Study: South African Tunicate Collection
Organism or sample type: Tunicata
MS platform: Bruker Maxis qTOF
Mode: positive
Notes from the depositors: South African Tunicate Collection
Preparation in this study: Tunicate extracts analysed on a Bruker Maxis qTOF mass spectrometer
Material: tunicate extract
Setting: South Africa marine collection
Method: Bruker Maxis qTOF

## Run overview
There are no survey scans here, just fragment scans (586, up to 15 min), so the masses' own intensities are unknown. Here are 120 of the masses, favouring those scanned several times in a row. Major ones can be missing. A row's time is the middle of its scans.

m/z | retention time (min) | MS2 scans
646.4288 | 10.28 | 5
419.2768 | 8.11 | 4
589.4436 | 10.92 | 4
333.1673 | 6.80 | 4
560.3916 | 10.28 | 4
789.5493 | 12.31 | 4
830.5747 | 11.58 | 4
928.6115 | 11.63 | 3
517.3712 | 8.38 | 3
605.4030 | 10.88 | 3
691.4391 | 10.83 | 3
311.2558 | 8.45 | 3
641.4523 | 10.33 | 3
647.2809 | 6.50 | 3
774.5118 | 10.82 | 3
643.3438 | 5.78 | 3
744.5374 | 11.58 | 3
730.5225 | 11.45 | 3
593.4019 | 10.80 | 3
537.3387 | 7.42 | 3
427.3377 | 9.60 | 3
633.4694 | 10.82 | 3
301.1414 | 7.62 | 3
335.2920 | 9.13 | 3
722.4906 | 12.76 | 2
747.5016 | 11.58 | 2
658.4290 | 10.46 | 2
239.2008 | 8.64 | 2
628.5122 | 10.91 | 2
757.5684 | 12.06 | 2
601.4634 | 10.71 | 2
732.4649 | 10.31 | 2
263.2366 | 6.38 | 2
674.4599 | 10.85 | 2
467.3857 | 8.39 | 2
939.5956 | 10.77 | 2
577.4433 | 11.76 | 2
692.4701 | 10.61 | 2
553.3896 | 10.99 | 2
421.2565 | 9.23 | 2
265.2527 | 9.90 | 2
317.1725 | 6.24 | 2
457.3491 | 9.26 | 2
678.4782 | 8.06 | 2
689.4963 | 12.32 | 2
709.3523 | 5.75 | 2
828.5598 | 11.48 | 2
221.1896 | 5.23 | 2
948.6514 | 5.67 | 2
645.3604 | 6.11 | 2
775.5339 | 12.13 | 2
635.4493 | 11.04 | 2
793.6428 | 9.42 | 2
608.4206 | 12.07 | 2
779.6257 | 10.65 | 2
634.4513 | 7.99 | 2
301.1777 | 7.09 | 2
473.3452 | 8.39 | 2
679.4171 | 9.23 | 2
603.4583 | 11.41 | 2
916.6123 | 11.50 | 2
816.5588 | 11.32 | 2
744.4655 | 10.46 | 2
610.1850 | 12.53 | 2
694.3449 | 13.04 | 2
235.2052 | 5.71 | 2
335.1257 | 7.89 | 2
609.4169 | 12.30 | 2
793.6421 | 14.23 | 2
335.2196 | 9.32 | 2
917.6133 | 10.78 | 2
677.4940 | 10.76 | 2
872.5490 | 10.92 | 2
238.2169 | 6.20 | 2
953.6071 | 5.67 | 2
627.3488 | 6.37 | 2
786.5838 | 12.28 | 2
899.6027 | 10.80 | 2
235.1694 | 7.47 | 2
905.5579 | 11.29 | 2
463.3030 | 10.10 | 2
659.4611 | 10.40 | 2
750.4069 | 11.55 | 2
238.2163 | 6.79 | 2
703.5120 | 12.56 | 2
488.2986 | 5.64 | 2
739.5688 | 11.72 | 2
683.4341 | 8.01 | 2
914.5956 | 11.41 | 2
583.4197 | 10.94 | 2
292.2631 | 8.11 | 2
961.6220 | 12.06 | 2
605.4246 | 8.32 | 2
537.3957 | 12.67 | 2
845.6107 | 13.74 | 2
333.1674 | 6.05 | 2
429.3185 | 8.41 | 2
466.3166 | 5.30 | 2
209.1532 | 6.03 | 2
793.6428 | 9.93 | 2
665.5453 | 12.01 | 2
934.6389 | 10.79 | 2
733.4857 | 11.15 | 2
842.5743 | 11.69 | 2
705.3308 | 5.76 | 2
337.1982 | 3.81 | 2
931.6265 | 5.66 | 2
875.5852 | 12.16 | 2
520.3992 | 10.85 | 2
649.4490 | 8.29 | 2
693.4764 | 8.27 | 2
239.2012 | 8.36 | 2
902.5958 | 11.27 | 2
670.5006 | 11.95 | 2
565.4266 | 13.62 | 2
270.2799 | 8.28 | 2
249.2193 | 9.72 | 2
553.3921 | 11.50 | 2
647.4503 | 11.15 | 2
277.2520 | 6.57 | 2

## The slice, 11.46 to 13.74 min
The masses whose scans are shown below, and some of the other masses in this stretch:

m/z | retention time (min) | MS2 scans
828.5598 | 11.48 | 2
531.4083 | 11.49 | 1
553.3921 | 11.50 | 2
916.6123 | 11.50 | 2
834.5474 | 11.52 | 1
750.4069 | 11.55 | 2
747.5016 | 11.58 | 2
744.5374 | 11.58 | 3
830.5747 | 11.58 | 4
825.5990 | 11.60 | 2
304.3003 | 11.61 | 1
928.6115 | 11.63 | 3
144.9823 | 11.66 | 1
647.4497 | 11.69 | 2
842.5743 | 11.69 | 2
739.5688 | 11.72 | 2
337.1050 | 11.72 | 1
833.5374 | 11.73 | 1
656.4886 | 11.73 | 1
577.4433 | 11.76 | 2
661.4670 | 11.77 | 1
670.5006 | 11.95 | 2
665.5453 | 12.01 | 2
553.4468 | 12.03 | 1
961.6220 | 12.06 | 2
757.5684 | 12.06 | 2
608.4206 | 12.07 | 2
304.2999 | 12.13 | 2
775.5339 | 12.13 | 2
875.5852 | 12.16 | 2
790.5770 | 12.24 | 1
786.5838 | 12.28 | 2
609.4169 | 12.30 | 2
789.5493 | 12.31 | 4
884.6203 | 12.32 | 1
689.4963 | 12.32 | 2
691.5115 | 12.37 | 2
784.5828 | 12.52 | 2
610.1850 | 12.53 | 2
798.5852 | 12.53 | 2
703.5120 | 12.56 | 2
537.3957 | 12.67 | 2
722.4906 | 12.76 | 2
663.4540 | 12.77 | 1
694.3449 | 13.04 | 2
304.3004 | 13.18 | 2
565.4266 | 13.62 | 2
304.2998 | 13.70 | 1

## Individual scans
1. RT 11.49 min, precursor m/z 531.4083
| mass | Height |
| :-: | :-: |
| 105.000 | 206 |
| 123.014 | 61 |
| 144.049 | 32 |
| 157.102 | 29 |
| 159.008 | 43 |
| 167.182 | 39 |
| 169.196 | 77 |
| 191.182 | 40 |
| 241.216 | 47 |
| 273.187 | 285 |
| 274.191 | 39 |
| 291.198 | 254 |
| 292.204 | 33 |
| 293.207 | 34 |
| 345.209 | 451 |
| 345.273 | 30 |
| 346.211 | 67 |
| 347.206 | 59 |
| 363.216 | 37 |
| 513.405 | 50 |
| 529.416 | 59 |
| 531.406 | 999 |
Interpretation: C30H58O5S, [M+H]+: CCCCCCCCCCCCOC(=O)CCSCCC(=O)OCCCCCCC(O)CCCCC or an isomer (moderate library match). Branching and double-bond position are not determined by this spectrum.
Fragment ions:
- 105.000 C3H5O2S+
- 169.196 C12H25+
- 241.216 C15H29O2+
- 345.209 C18H33O4S+
- 531.406 C30H59O5S+ precursor

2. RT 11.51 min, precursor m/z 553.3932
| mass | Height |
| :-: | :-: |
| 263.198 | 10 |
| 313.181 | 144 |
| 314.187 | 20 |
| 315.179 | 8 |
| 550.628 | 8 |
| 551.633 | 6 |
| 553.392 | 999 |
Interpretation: Comes out with scan 1, and the two masses fit one molecule, C30H58O5S, as [M+H]+ there and [M+Na]+ here. The ion is then C30H58NaO5S+.
Fragment ions:
- 263.198 C15H28NaO2+
- 553.392 C30H58NaO5S+ precursor
Ranked candidates for C30H58O5S [M+Na]+:
- Didodecyl 3,3'-sulphinylbispropionate, CCCCCCCCCCCCOC(=O)CC[S+]([O-])CCC(=O)OCCCCCCCCCCCC 0.37
- other 0.63

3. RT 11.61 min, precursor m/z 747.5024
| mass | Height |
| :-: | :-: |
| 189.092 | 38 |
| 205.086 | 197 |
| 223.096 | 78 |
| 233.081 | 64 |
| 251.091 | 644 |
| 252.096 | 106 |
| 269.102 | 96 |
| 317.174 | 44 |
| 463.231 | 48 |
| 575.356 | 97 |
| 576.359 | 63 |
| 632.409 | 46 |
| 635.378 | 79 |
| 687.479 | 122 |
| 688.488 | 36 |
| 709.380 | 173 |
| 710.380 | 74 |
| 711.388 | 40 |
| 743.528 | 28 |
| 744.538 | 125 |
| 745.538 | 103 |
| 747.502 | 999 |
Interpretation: Precursor loses C2H4O2 to 687.479. Candidate ion formulas, none certain: C43H71O10+, score 0.14. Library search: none.

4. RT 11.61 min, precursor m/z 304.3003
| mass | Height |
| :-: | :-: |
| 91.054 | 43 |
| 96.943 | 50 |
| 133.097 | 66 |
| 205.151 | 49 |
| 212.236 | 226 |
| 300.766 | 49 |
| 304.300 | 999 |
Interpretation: [M]+ of C21H38N; a weak lead is Benzododecinium, CCCCCCCCCCCC[N+](C)(C)Cc1ccccc1 or something close to it. (p = 0.62).
Fragment ions:
- 91.054 C7H7+
- 212.236 C14H30N+ (C7H8 lost)
- 304.300 C21H38N+ precursor

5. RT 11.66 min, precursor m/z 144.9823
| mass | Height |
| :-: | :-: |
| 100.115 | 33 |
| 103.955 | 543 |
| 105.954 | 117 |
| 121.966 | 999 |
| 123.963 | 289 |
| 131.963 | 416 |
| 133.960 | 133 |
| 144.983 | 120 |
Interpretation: Likely inorganic or metal-containing ion. (p = 0.80)

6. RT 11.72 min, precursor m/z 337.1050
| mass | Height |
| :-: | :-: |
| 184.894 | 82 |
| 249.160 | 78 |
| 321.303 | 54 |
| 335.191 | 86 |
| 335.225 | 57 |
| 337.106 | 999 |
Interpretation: Best ion formula, uncertain: C18H18NaO5+.

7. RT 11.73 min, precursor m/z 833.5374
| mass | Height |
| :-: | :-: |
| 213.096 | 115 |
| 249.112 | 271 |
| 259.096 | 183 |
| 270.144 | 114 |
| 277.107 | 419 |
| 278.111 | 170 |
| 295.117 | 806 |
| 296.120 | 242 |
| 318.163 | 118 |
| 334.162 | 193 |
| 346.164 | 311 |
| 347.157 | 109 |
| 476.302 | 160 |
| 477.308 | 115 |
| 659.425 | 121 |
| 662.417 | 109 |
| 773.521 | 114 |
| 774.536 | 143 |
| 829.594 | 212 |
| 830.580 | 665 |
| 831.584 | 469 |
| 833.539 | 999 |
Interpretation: Precursor loses C2H4O2 to 773.521. No formula scored well. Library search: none.

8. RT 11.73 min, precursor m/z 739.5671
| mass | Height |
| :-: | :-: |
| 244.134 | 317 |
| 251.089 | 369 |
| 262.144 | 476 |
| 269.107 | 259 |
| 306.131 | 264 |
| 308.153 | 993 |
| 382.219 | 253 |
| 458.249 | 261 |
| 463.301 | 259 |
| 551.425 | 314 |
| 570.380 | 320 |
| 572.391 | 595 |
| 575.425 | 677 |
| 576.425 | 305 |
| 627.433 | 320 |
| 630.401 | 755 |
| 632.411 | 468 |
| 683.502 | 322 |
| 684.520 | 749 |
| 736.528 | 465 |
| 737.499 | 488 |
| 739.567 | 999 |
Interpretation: Precursor loses C4H8 to 683.502. No formula scored well. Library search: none.

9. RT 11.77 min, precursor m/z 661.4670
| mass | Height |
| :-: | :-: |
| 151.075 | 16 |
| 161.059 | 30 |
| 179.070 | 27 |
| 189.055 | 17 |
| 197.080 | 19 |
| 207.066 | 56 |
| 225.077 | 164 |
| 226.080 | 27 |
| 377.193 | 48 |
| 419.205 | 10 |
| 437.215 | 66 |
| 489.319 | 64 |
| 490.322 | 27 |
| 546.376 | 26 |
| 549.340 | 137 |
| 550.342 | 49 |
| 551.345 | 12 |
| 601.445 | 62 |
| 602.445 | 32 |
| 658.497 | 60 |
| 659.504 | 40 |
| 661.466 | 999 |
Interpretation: Best ion formula, uncertain: C37H66NaO8+. (p = 0.57).
Fragment ions:
- 151.075 C9H11O2+
- 161.059 C10H9O2+
- 179.070 C10H11O3+
- 189.055 C11H9O3+
- 207.066 C11H11O4+
- 225.077 C11H13O5+
- 377.193 C19H30NaO6+
- 419.205 C21H32NaO7+
- 437.215 C21H34NaO8+
- 489.319 C27H46NaO6+
- 549.340 C29H50NaO8+
- 601.445 C35H62NaO6+ (C2H4O2 lost)
- 661.466 C37H66NaO8+ precursor

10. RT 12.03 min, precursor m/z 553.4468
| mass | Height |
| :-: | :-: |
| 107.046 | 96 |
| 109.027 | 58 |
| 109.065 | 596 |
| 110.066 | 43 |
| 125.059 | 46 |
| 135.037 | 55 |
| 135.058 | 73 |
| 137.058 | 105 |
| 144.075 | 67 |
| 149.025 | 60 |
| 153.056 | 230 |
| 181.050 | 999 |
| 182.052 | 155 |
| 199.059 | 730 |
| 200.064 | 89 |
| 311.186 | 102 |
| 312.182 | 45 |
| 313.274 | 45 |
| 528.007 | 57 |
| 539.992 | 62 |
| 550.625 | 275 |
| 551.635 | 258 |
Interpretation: Best ion formula, uncertain: C33H61O6+. This ion alone may not settle the call. (p = 0.59).
Fragment ions:
- 109.065 C7H9O+
- 125.059 C7H9O2+
- 153.056 C8H9O3+
- 181.050 C9H9O4+
- 199.059 C9H11O5+
- 311.186 C17H27O5+
- 313.274 C19H37O3+

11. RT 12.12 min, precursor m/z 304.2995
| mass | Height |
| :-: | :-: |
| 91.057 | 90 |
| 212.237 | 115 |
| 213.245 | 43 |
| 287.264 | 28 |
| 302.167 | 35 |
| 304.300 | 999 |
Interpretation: Ion formula C21H38N+; adduct and structure open. (p = 1.00).
Fragment ions:
- 212.237 C14H30N+ (C7H8 lost)
- 304.300 C21H38N+ precursor

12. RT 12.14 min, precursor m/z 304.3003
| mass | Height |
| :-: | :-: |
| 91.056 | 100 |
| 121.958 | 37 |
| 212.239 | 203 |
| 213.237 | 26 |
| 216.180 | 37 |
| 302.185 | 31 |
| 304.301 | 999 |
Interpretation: Ion formula C21H38N+; adduct and structure open. A better scan would help confirm this.

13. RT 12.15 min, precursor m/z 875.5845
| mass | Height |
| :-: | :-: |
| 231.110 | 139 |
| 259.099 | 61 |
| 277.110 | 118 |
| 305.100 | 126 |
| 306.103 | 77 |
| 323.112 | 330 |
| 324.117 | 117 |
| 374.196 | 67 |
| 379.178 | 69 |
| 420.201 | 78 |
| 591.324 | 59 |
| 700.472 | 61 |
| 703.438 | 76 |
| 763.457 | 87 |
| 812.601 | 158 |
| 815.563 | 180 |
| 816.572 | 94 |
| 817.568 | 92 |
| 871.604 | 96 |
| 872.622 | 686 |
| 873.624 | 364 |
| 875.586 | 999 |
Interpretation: Best ion formula, uncertain: C48H84NaO12+. (p = 0.57).
Fragment ions:
- 277.110 C15H17O5+
- 305.100 C14H18NaO6+
- 379.178 C20H27O7+
- 703.438 C38H64NaO10+
- 763.457 C40H68NaO12+
- 815.563 C46H80NaO10+ (C2H4O2 lost)
- 875.586 C48H84NaO12+ precursor

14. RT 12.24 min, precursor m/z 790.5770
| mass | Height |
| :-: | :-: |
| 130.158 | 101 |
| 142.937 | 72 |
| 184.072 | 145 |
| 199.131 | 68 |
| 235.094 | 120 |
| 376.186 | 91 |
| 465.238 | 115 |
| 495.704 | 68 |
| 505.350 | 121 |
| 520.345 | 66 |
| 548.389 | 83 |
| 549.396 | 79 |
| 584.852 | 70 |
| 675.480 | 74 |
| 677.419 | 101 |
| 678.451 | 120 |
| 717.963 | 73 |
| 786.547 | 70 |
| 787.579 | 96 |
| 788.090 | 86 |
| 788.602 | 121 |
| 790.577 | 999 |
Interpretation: Level 3: PC O-38:7 | C46H80NO7P | [M+H]+. Only the total of carbons and double bonds is known.
Fragment ions:
- 376.186 C17H31NO6P+
- 465.238 C25H38O6P+
- 548.389 C32H55NO4P+
- 675.480 C40H68O6P+
- 678.451 C38H65NO7P+
- 790.577 C46H81NO7P+ precursor

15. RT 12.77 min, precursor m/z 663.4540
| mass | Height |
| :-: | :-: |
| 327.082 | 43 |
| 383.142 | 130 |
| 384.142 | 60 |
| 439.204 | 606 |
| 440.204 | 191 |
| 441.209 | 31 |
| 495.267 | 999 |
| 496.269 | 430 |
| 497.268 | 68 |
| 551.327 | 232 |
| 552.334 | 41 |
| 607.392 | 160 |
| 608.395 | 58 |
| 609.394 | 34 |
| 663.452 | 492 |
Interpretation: Level 2: Tris(2,4-di-tert-butylphenyl)phosphate | C42H63O4P | [M+H]+ | CC(C)(C)c1ccc(OP(=O)(Oc2ccc(C(C)(C)C)cc2C(C)(C)C)Oc2ccc(C(C)(C)C)cc2C(C)(C)C)c(C(C)(C)C)c1 Stereochemistry is not determined.
Fragment ions:
- 383.142 C22H24O4P+
- 439.204 C26H32O4P+
- 495.267 C30H40O4P+
- 551.327 C34H48O4P+
- 607.392 C38H56O4P+ (C4H8 lost)
- 663.452 C42H64O4P+ precursor

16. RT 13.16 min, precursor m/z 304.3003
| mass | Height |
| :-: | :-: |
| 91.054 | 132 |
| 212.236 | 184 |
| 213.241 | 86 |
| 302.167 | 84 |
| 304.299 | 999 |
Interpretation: Ion formula C21H38N+; adduct and structure open. (p = 1.00).
Fragment ions:
- 91.054 C7H7+
- 212.236 C14H30N+ (C7H8 lost)
- 304.299 C21H38N+ precursor

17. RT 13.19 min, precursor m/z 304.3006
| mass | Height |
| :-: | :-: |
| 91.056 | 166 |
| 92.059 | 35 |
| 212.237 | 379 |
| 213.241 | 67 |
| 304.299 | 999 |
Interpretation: [M]+ of C21H38N: Benzododecinium, CCCCCCCCCCCC[N+](C)(C)Cc1ccccc1, or an isomer much like it. (p = 0.97). Likely class: Benzene and substituted derivatives.
Fragment ions:
- 91.056 C7H7+
- 212.237 C14H30N+ (C7H8 lost)
- 304.299 C21H38N+ precursor

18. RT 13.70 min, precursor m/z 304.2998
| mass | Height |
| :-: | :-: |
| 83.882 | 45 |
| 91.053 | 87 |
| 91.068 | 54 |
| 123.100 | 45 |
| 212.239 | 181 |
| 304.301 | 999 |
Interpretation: Ion formula C21H38N+; adduct and structure open. (p = 1.00).
Fragment ions:
- 91.053 C7H7+
- 212.239 C14H30N+ (C7H8 lost)
- 304.301 C21H38N+ precursor

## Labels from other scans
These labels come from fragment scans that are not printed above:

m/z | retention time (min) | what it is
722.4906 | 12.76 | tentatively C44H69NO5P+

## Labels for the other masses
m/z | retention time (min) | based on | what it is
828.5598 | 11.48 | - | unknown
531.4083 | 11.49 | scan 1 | tentatively CCCCCCCCCCCCOC(=O)CCSCCC(=O)OCCCCCCC(O)CCCCC or an isomer, C30H58O5S [M+H]+, usually a lab contaminant
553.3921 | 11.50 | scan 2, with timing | probably [M+Na]+ of the molecule that gives 531.4083 (tentatively CCCCCCCCCCCCOC(=O)CCSCCC(=O)OCCCCCCC(O)CCCCC or an isomer), usually a lab contaminant
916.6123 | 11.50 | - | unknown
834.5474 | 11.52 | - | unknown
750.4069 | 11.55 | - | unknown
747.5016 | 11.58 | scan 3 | unknown
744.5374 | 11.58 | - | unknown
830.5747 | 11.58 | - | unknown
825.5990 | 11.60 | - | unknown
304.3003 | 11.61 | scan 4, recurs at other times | tentatively Benzododecinium or an isomer, C21H38N [M]+, usually a lab contaminant (perhaps background, or a peak's tail)
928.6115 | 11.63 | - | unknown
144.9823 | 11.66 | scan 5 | probably an inorganic or metal-containing ion
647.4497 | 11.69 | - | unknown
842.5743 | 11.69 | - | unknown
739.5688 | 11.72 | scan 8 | unknown
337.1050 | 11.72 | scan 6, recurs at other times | tentatively C18H18NaO5+ (perhaps background, or a peak's tail)
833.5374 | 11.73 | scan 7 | unknown
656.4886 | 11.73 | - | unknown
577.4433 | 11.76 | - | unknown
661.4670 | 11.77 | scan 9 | tentatively C37H66NaO8+
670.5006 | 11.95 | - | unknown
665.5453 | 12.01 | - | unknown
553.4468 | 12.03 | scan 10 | tentatively C33H61O6+
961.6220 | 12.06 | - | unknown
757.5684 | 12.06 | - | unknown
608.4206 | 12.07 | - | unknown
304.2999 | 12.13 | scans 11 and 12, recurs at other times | C21H38N+ (perhaps background, or a peak's tail)
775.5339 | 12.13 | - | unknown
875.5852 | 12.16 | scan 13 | tentatively C48H84NaO12+
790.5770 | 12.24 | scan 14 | PC O-38:7, C46H80NO7P [M+H]+
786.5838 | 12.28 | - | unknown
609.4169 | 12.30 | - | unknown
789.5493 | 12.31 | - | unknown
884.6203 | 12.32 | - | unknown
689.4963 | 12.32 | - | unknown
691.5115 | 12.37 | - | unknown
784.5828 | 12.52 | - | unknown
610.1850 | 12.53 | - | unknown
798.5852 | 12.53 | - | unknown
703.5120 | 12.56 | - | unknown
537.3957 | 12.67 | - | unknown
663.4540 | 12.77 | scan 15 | putatively Tris(2,4-di-tert-butylphenyl)phosphate, C42H63O4P [M+H]+, usually a lab contaminant
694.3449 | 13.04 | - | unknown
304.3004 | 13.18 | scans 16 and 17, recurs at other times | Benzododecinium or an isomer, C21H38N [M]+, usually a lab contaminant (perhaps background, or a peak's tail)
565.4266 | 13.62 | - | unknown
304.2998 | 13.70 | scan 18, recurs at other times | C21H38N+ (perhaps background, or a peak's tail)

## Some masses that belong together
- At 11.49 min, 2 masses probably come from one molecule, tentatively CCCCCCCCCCCCOC(=O)CCSCCC(=O)OCCCCCCC(O)CCCCC or an isomer (C30H58O5S), usually a lab contaminant: 531.4083 [M+H]+ and 553.3921 [M+Na]+.